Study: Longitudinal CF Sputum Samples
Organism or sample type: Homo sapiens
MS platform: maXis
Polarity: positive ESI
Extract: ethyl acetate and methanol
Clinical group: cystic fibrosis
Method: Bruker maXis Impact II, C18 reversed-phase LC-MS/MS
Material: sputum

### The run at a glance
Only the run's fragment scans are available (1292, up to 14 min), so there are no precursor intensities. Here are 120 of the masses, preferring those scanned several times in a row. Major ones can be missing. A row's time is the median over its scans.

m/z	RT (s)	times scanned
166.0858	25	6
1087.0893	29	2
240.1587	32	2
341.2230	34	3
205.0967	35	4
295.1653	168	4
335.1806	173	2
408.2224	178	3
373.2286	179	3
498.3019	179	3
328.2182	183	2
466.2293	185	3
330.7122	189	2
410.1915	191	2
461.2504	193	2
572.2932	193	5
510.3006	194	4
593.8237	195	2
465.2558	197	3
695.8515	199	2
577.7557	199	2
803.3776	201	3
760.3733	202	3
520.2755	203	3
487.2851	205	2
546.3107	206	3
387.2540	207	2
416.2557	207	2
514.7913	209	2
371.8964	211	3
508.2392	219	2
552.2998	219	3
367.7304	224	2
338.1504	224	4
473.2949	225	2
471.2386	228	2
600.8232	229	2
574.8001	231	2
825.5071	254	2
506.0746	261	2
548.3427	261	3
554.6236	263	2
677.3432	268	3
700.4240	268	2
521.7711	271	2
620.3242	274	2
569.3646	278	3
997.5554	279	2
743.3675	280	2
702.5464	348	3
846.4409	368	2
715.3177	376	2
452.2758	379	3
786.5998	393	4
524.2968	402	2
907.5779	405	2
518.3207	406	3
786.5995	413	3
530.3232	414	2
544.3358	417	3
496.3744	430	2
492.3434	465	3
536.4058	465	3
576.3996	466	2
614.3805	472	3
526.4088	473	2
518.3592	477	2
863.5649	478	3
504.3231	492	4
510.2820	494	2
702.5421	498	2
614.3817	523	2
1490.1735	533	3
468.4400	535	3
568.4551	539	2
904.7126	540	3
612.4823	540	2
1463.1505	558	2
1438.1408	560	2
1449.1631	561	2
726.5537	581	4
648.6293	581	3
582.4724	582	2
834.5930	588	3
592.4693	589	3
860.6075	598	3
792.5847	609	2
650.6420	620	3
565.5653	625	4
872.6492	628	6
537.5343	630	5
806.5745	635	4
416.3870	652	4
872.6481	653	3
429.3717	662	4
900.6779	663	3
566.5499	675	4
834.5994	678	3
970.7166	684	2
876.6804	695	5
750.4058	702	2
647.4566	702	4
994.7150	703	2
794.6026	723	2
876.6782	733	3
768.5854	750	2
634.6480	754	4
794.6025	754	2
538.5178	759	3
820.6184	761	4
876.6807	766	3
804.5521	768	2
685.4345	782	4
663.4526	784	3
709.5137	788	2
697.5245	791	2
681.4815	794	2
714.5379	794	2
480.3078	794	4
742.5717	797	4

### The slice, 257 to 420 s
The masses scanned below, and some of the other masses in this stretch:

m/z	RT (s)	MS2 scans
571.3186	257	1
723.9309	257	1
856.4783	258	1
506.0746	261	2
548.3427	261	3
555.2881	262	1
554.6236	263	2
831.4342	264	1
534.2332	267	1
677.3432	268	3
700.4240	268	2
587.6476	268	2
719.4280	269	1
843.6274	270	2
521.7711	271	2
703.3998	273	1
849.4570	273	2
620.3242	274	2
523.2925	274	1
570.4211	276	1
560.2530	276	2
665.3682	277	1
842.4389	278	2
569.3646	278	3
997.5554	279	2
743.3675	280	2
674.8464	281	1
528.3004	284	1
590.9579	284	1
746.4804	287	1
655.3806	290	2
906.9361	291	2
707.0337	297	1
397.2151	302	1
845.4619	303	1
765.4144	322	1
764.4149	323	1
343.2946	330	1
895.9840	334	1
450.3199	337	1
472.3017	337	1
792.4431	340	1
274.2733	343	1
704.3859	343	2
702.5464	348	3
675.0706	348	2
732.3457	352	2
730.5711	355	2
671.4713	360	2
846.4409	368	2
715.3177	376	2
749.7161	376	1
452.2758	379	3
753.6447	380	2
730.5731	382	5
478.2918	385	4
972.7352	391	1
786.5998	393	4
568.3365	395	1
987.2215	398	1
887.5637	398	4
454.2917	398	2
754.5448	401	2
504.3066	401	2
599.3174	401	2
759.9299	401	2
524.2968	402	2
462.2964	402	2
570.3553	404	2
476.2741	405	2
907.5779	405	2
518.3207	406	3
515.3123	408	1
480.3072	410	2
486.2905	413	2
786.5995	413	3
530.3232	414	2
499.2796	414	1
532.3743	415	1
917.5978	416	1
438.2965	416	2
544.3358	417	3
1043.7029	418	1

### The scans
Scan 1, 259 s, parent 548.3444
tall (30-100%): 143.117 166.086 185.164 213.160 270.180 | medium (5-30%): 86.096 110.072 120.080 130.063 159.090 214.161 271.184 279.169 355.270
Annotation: Likely formula C28H45N5O6 ([M+H]+, ion C28H46N5O6+).
Assigned peaks: 279.169 C15H23N2O3+; 270.180 C13H24N3O3+; 213.160 C11H21N2O2+; 185.164 C10H21N2O+; 166.086 C9H12NO2+; 159.090 C10H11N2+; 143.117 C7H15N2O+; 120.080 C8H10N+; 86.096 C5H12N+

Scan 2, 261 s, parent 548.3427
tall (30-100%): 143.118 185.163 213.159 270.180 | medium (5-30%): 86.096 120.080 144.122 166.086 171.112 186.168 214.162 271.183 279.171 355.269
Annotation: Likely formula C28H45N5O6 ([M+H]+, ion C28H46N5O6+).
Assigned peaks: 355.269 C18H35N4O3+ (loss of C10H11NO3); 279.171 C18H21N3+•; 270.180 C13H24N3O3+; 213.159 C11H21N2O2+; 185.163 C10H21N2O+; 171.112 C8H15N2O2+; 166.086 C9H12NO2+; 143.118 C7H15N2O+; 120.080 C8H10N+; 86.096 C5H12N+

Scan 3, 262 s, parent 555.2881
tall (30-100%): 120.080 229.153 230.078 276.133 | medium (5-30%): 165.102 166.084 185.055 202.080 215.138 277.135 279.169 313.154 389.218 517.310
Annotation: Low-mass fragments fit 165.102 C9H13N2O+, 120.080 C8H10N+. Often a marker: 120.080 (phenylalanine immonium); isomers are possible.

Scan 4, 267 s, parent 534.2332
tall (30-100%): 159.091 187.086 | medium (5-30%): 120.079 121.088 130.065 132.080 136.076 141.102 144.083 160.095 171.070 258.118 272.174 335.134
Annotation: Likely formula C28H31N5O6 ([M+H]+, ion C28H32N5O6+).
Assigned peaks: 335.134 C15H19N4O5+ (loss of C13H13NO); 258.118 C9H16N5O4+; 187.086 C11H11N2O+; 159.091 C10H11N2+; 141.102 C7H13N2O+; 136.076 C8H10NO+; 132.080 C9H10N+; 130.065 C9H8N+

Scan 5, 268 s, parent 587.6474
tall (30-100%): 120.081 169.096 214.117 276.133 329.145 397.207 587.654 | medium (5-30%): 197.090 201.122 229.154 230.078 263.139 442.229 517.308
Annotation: Low-mass fragments fit 169.096 C8H13N2O2+.

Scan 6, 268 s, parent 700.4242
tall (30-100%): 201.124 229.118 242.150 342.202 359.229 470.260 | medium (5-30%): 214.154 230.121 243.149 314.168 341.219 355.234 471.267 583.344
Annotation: Composition C32H58N7O10+; not identified further. Likely class: Carboxylic acids and derivatives.
Assigned peaks: 470.260 C21H36N5O7+; 243.149 C15H19N2O+; 242.150 C11H20N3O3+; 229.118 C10H17N2O4+; 214.154 C10H20N3O2+

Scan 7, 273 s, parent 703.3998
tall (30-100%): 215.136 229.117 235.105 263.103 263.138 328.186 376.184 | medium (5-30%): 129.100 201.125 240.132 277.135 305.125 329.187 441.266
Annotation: Likely formula C35H54N6O9 ([M+H]+, ion C35H55N6O9+). A better scan would help confirm this.
Assigned peaks: 441.266 C16H37N6O8+; 328.186 C15H26N3O5+; 305.125 C16H19NO5+•; 263.138 C14H19N2O3+; 240.132 C9H16N6O2+•; 235.105 C10H13N5O2+•; 229.117 C10H17N2O4+; 201.125 C12H15N3+•

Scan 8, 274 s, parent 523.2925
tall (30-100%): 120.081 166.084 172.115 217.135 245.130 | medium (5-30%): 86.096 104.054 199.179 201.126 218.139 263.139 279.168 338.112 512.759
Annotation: Likely formula C26H42N4O5S ([M+H]+, ion C26H43N4O5S+). A better scan would help confirm this.
Assigned peaks: 279.168 C15H23N2O3+; 263.139 C14H19N2O3+; 217.135 C10H21N2OS+; 201.126 C14H17O+; 199.179 C11H23N2O+; 172.115 C9H18NS+; 166.084 C7H10N4O+•; 120.081 C8H10N+; 86.096 C5H12N+

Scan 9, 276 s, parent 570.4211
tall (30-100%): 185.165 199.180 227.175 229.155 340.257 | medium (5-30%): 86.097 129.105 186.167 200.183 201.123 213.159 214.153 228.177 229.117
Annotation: Ion formula probably C29H56N5O6+. A better scan would help confirm this.
Assigned peaks: 229.117 C10H17N2O4+; 227.175 C12H23N2O2+; 213.159 C11H21N2O2+; 201.123 C9H17N2O3+; 199.180 C11H23N2O+; 185.165 C10H21N2O+; 86.097 C5H12N+

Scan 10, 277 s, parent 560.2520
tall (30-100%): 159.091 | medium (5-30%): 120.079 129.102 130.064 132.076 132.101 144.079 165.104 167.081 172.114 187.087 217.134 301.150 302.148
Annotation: Ion formula probably C27H38N5O6S+.
Assigned peaks: 301.150 C12H21N4O5+; 217.134 C13H17N2O+; 172.114 C9H18NS+; 167.081 C8H11N2O2+; 165.104 C6H17N2OS+; 159.091 C10H11N2+; 132.101 C6H14NO2+; 132.076 C4H10N3O2+; 130.064 C9H8N+; 129.102 C6H13N2O+

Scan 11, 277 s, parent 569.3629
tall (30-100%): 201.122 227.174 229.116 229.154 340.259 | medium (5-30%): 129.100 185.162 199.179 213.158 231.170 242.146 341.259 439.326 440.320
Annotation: Ion formula probably C27H49N6O7+. A better scan would help confirm this.
Assigned peaks: 439.326 C23H43N4O4+ (loss of C4H6N2O3); 340.259 C18H34N3O3+; 231.170 C11H23N2O3+; 229.154 C11H21N2O3+; 229.116 C8H15N5O3+•; 227.174 C12H23N2O2+; 201.122 C9H17N2O3+; 199.179 C11H23N2O+

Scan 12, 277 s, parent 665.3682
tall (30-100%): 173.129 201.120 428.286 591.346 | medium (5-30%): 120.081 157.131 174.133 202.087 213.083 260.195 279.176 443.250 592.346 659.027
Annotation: Low-mass fragments fit 120.081 C8H10N+. Often a marker: 120.081 (phenylalanine immonium); isomers are possible.

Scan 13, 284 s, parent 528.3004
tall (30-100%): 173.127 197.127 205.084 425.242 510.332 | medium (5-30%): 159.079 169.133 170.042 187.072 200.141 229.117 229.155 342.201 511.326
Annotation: Low-mass fragments fit 169.133 C9H17N2O+.

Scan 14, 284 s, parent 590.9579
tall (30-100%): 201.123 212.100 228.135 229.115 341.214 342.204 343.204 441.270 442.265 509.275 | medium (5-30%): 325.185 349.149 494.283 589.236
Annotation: No annotation.

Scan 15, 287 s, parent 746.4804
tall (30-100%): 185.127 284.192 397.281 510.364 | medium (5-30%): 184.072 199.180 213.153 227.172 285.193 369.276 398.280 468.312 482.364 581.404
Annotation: Ion formula probably C38H64N7O8+.
Possible structures for C38H63N7O8 [M+H]+ (probability): CCC(C)C(NC(=O)C(CC(C)C)NC(=O)C(NC(=O)C(CC(C)C)NC(=O)C(C)N)C(C)C)C(=O)NC(C)C(=O)NC(Cc1ccccc1)C(=O)O (0.10); not listed (0.90)
Assigned peaks: 510.364 C26H48N5O5+; 482.364 C20H48N7O6+; 468.312 C18H42N7O7+; 398.280 C26H38O3+•; 284.192 C9H26N5O5+; 199.180 C11H23N2O+

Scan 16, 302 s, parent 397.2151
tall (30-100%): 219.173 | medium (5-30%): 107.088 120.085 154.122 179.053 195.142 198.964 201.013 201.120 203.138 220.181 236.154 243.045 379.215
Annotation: Ion formula probably C20H33N2O4S+. A better scan would help confirm this.
Assigned peaks: 220.181 C15H24O+•; 219.173 C15H23O+ (loss of C5H10N2O3S); 203.138 C9H19N2O3+ (loss of C11H14OS); 154.122 C9H16NO+

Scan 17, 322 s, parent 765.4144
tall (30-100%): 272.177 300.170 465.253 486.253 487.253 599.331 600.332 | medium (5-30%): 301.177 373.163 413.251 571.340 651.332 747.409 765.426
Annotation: Ion formula probably C43H54N7O6+. The selected precursor is its M+1 isotope peak.

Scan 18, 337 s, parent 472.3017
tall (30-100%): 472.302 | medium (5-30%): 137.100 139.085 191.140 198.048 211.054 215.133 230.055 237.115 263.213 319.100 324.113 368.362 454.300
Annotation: Composition C26H43NNaO5+; not identified further. Another ion of the same compound would help confirm this.

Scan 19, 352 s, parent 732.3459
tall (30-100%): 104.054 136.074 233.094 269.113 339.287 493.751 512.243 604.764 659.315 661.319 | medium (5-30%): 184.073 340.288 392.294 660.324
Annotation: Formula only (level 4): C39H44F3N7O4, [M+H]+.
Assigned peaks: 661.319 C37H42F3N5O3+•; 659.315 C36H41F2N6O4+ (loss of C3H4FN)

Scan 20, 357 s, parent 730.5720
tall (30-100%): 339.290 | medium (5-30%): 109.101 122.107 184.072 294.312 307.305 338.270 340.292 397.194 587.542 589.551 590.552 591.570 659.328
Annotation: Composition C41H81NO7P+; not identified further.
Assigned peaks: 591.570 C39H75O3+ (loss of C2H6NO4P); 339.290 C24H37N+•; 109.101 C8H13+

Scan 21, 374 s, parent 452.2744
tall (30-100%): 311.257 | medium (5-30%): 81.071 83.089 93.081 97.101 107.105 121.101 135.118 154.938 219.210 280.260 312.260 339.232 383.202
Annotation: lysophosphatidylethanolamine; LPE 16:1; C21H42NO7P; [M+H]+.
Assigned peaks: 311.257 C19H35O3+ (loss of C2H8NO4P); 219.210 C16H27+; 121.101 C9H13+; 97.101 C7H13+

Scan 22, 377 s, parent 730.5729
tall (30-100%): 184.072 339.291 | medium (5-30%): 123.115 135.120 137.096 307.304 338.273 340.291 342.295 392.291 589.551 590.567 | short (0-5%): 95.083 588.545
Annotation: Composition C41H81NO7P+; not identified further. Likely class: Glycerophospholipids.
Assigned peaks: 588.545 C35H75NO3P+ (loss of C6H6O4); 392.291 C20H43NO4P+; 339.291 C24H37N+•; 137.096 C9H13O+

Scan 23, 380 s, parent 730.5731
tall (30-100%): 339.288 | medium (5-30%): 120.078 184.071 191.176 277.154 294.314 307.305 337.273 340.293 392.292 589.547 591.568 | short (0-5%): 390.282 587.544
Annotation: Composition C41H81NO7P+; not identified further. Likely class: Glycerophospholipids.
Assigned peaks: 591.568 C39H75O3+ (loss of C2H6NO4P); 339.288 C21H39O3+; 337.273 C21H37O3+; 294.314 C20H40N+

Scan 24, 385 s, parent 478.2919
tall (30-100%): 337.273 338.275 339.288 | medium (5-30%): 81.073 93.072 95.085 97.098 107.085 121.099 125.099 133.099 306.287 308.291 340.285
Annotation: Lipid: LPE 18:2 (C23H44NO7P, [M+H]+). The chain is known only by its carbons and double bonds.
Assigned peaks: 339.288 C21H39O3+ (loss of C2H6NO4P); 337.273 C21H37O3+ (loss of C2H8NO4P); 107.085 C8H11+; 95.085 C7H11+

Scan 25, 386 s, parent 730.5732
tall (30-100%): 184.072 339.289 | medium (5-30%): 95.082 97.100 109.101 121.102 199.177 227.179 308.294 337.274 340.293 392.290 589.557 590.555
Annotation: Composition C41H81NO7P+; not identified further.
Assigned peaks: 392.290 C20H43NO4P+; 339.289 C21H39O3+; 308.294 C20H38NO+; 227.179 C17H23+; 109.101 C8H13+

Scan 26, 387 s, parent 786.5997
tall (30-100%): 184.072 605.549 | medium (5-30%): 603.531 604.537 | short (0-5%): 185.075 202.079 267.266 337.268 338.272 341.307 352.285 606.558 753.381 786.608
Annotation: Level 3: PC 36:2 | C44H84NO8P | [M+H]+. Sum composition; the individual chains are not resolved.
Assigned peaks: 605.549 C39H73O4+ (loss of C5H12NO4P); 603.531 C39H71O4+ (loss of C5H14NO4P)

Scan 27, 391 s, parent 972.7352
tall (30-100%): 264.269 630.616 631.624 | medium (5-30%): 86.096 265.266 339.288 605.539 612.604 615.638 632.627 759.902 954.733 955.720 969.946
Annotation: Likely the lipid Hex2Cer 42:2;O2 (C54H101NO13, [M+H]+).
Assigned peaks: 630.616 C42H80NO2+; 612.604 C42H78NO+; 339.288 C21H39O3+; 86.096 C5H12N+

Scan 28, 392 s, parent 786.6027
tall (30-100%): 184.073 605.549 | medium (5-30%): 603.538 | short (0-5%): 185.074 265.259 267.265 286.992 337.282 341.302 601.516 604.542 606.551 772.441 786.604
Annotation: Composition C44H85NO8P+; not identified further. Likely class: Glycerophospholipids.
Assigned peaks: 786.604 precursor; 605.549 C39H73O4+ (loss of C5H12NO4P)

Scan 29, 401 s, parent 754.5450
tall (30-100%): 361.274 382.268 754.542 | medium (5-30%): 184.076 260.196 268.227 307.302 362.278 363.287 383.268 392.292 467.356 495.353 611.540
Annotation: Not annotated.

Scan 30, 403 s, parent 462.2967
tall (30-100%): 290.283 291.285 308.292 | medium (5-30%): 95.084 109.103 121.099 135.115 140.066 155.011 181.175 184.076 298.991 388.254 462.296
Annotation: Ion formula probably C23H45NO6P+.

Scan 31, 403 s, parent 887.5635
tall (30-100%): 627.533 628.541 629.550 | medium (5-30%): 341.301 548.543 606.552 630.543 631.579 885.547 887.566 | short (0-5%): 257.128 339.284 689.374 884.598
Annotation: Likely the lipid PI 38:4 (C47H83O13P, [M+H]+).
Assigned peaks: 887.566 precursor; 629.550 C41H73O4+; 628.541 C41H72O4+•; 627.533 C41H71O4+

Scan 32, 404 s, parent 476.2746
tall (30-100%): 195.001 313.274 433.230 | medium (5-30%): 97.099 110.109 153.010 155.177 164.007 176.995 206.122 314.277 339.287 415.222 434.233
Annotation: A weak lead: LPE 16:0, C21H44NO7P, [M+Na]+.

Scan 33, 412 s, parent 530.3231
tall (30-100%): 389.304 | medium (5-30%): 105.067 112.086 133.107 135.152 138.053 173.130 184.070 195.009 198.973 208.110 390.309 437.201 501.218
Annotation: Composition C27H49NO7P+; not identified further.

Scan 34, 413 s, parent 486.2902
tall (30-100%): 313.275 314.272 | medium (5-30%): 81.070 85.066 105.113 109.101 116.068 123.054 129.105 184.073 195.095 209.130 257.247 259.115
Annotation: Low-mass fragments fit 109.101 C8H13+, 105.113 C3H13N4+.

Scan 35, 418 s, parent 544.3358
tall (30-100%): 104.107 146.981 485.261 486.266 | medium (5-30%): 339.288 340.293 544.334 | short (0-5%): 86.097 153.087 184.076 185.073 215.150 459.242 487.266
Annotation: Likely formula C26H52NO7P ([M+Na]+, ion C26H52NNaO7P+). Likely class: Glycerophospholipids.
Assigned peaks: 544.334 precursor; 485.261 C23H43NaO7P+ (loss of C3H9N); 339.288 C21H39O3+; 146.981 C2H5NaO4P+; 104.107 C5H14NO+

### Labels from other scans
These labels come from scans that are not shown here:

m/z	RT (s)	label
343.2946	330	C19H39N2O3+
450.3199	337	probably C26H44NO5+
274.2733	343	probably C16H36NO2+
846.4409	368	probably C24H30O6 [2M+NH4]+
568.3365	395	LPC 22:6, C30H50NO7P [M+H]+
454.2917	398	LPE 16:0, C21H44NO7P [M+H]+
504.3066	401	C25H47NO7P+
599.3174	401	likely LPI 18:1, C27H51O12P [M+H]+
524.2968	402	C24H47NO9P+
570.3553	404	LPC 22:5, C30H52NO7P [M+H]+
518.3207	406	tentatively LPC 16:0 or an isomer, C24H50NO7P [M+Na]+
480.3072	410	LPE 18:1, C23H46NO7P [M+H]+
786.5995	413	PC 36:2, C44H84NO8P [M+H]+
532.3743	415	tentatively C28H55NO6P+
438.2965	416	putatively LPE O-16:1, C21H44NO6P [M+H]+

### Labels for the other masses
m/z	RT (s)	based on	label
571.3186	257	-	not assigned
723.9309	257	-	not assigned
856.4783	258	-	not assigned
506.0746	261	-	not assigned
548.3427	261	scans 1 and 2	probably C28H45N5O6 [M+H]+
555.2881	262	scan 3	not assigned
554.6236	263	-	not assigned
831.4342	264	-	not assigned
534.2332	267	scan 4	probably C28H31N5O6 [M+H]+
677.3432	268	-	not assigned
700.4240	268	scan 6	C32H58N7O10+
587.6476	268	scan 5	not assigned
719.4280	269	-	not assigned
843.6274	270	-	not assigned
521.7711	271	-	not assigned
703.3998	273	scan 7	probably C35H54N6O9 [M+H]+
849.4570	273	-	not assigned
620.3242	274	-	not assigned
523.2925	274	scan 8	probably C26H42N4O5S [M+H]+
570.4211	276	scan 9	tentatively C29H56N5O6+
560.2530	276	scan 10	tentatively C27H38N5O6S+
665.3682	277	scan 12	not assigned
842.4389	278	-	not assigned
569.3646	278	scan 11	tentatively C27H49N6O7+
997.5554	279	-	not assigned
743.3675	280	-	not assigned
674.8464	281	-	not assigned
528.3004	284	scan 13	not assigned
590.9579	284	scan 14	not assigned
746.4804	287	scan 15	tentatively C38H64N7O8+
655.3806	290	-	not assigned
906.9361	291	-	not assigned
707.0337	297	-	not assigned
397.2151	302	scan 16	tentatively C20H33N2O4S+
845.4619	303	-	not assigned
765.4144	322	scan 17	perhaps an isotope peak of C43H54N7O6+
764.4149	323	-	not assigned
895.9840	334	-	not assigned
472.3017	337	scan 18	probably C26H43NNaO5+
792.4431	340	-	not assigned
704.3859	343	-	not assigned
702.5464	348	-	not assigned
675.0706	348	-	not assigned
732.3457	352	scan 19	probably C39H44F3N7O4 [M+H]+
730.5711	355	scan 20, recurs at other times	C41H81NO7P+ (perhaps background, or a peak's tail)
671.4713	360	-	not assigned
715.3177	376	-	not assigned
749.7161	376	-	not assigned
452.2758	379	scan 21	LPE 16:1, C21H42NO7P [M+H]+
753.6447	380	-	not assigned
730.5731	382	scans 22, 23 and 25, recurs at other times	C41H81NO7P+ (perhaps background, or a peak's tail)
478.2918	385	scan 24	LPE 18:2, C23H44NO7P [M+H]+
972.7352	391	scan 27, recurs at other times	likely Hex2Cer 42:2;O2, C54H101NO13 [M+H]+ (perhaps background, or a peak's tail)
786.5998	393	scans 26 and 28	PC 36:2, C44H84NO8P [M+H]+
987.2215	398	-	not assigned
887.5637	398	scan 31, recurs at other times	likely PI 38:4, C47H83O13P [M+H]+ (perhaps background, or a peak's tail)
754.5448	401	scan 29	not assigned
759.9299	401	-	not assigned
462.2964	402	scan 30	tentatively C23H45NO6P+
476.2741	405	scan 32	tentatively LPE 16:0, C21H44NO7P [M+Na]+
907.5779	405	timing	probably [2M+H]+ of the molecule that gives 476.2741 (tentatively LPE 16:0)
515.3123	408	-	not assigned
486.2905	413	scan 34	not assigned
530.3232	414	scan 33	probably C27H49NO7P+
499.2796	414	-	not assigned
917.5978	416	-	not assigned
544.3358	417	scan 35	probably C26H52NO7P [M+Na]+
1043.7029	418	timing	probably [2M+H]+ of the molecule that gives 544.3358 (C26H52NO7P)

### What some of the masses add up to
- At 405 s, 2 masses probably come from one molecule, tentatively LPE 16:0 (C21H44NO7P): 476.2741 [M+Na]+ and 907.5779 [2M+H]+.
- At 417 s, 2 masses probably come from one molecule, C26H52NO7P: 544.3358 [M+Na]+ and 1043.7029 [2M+H]+.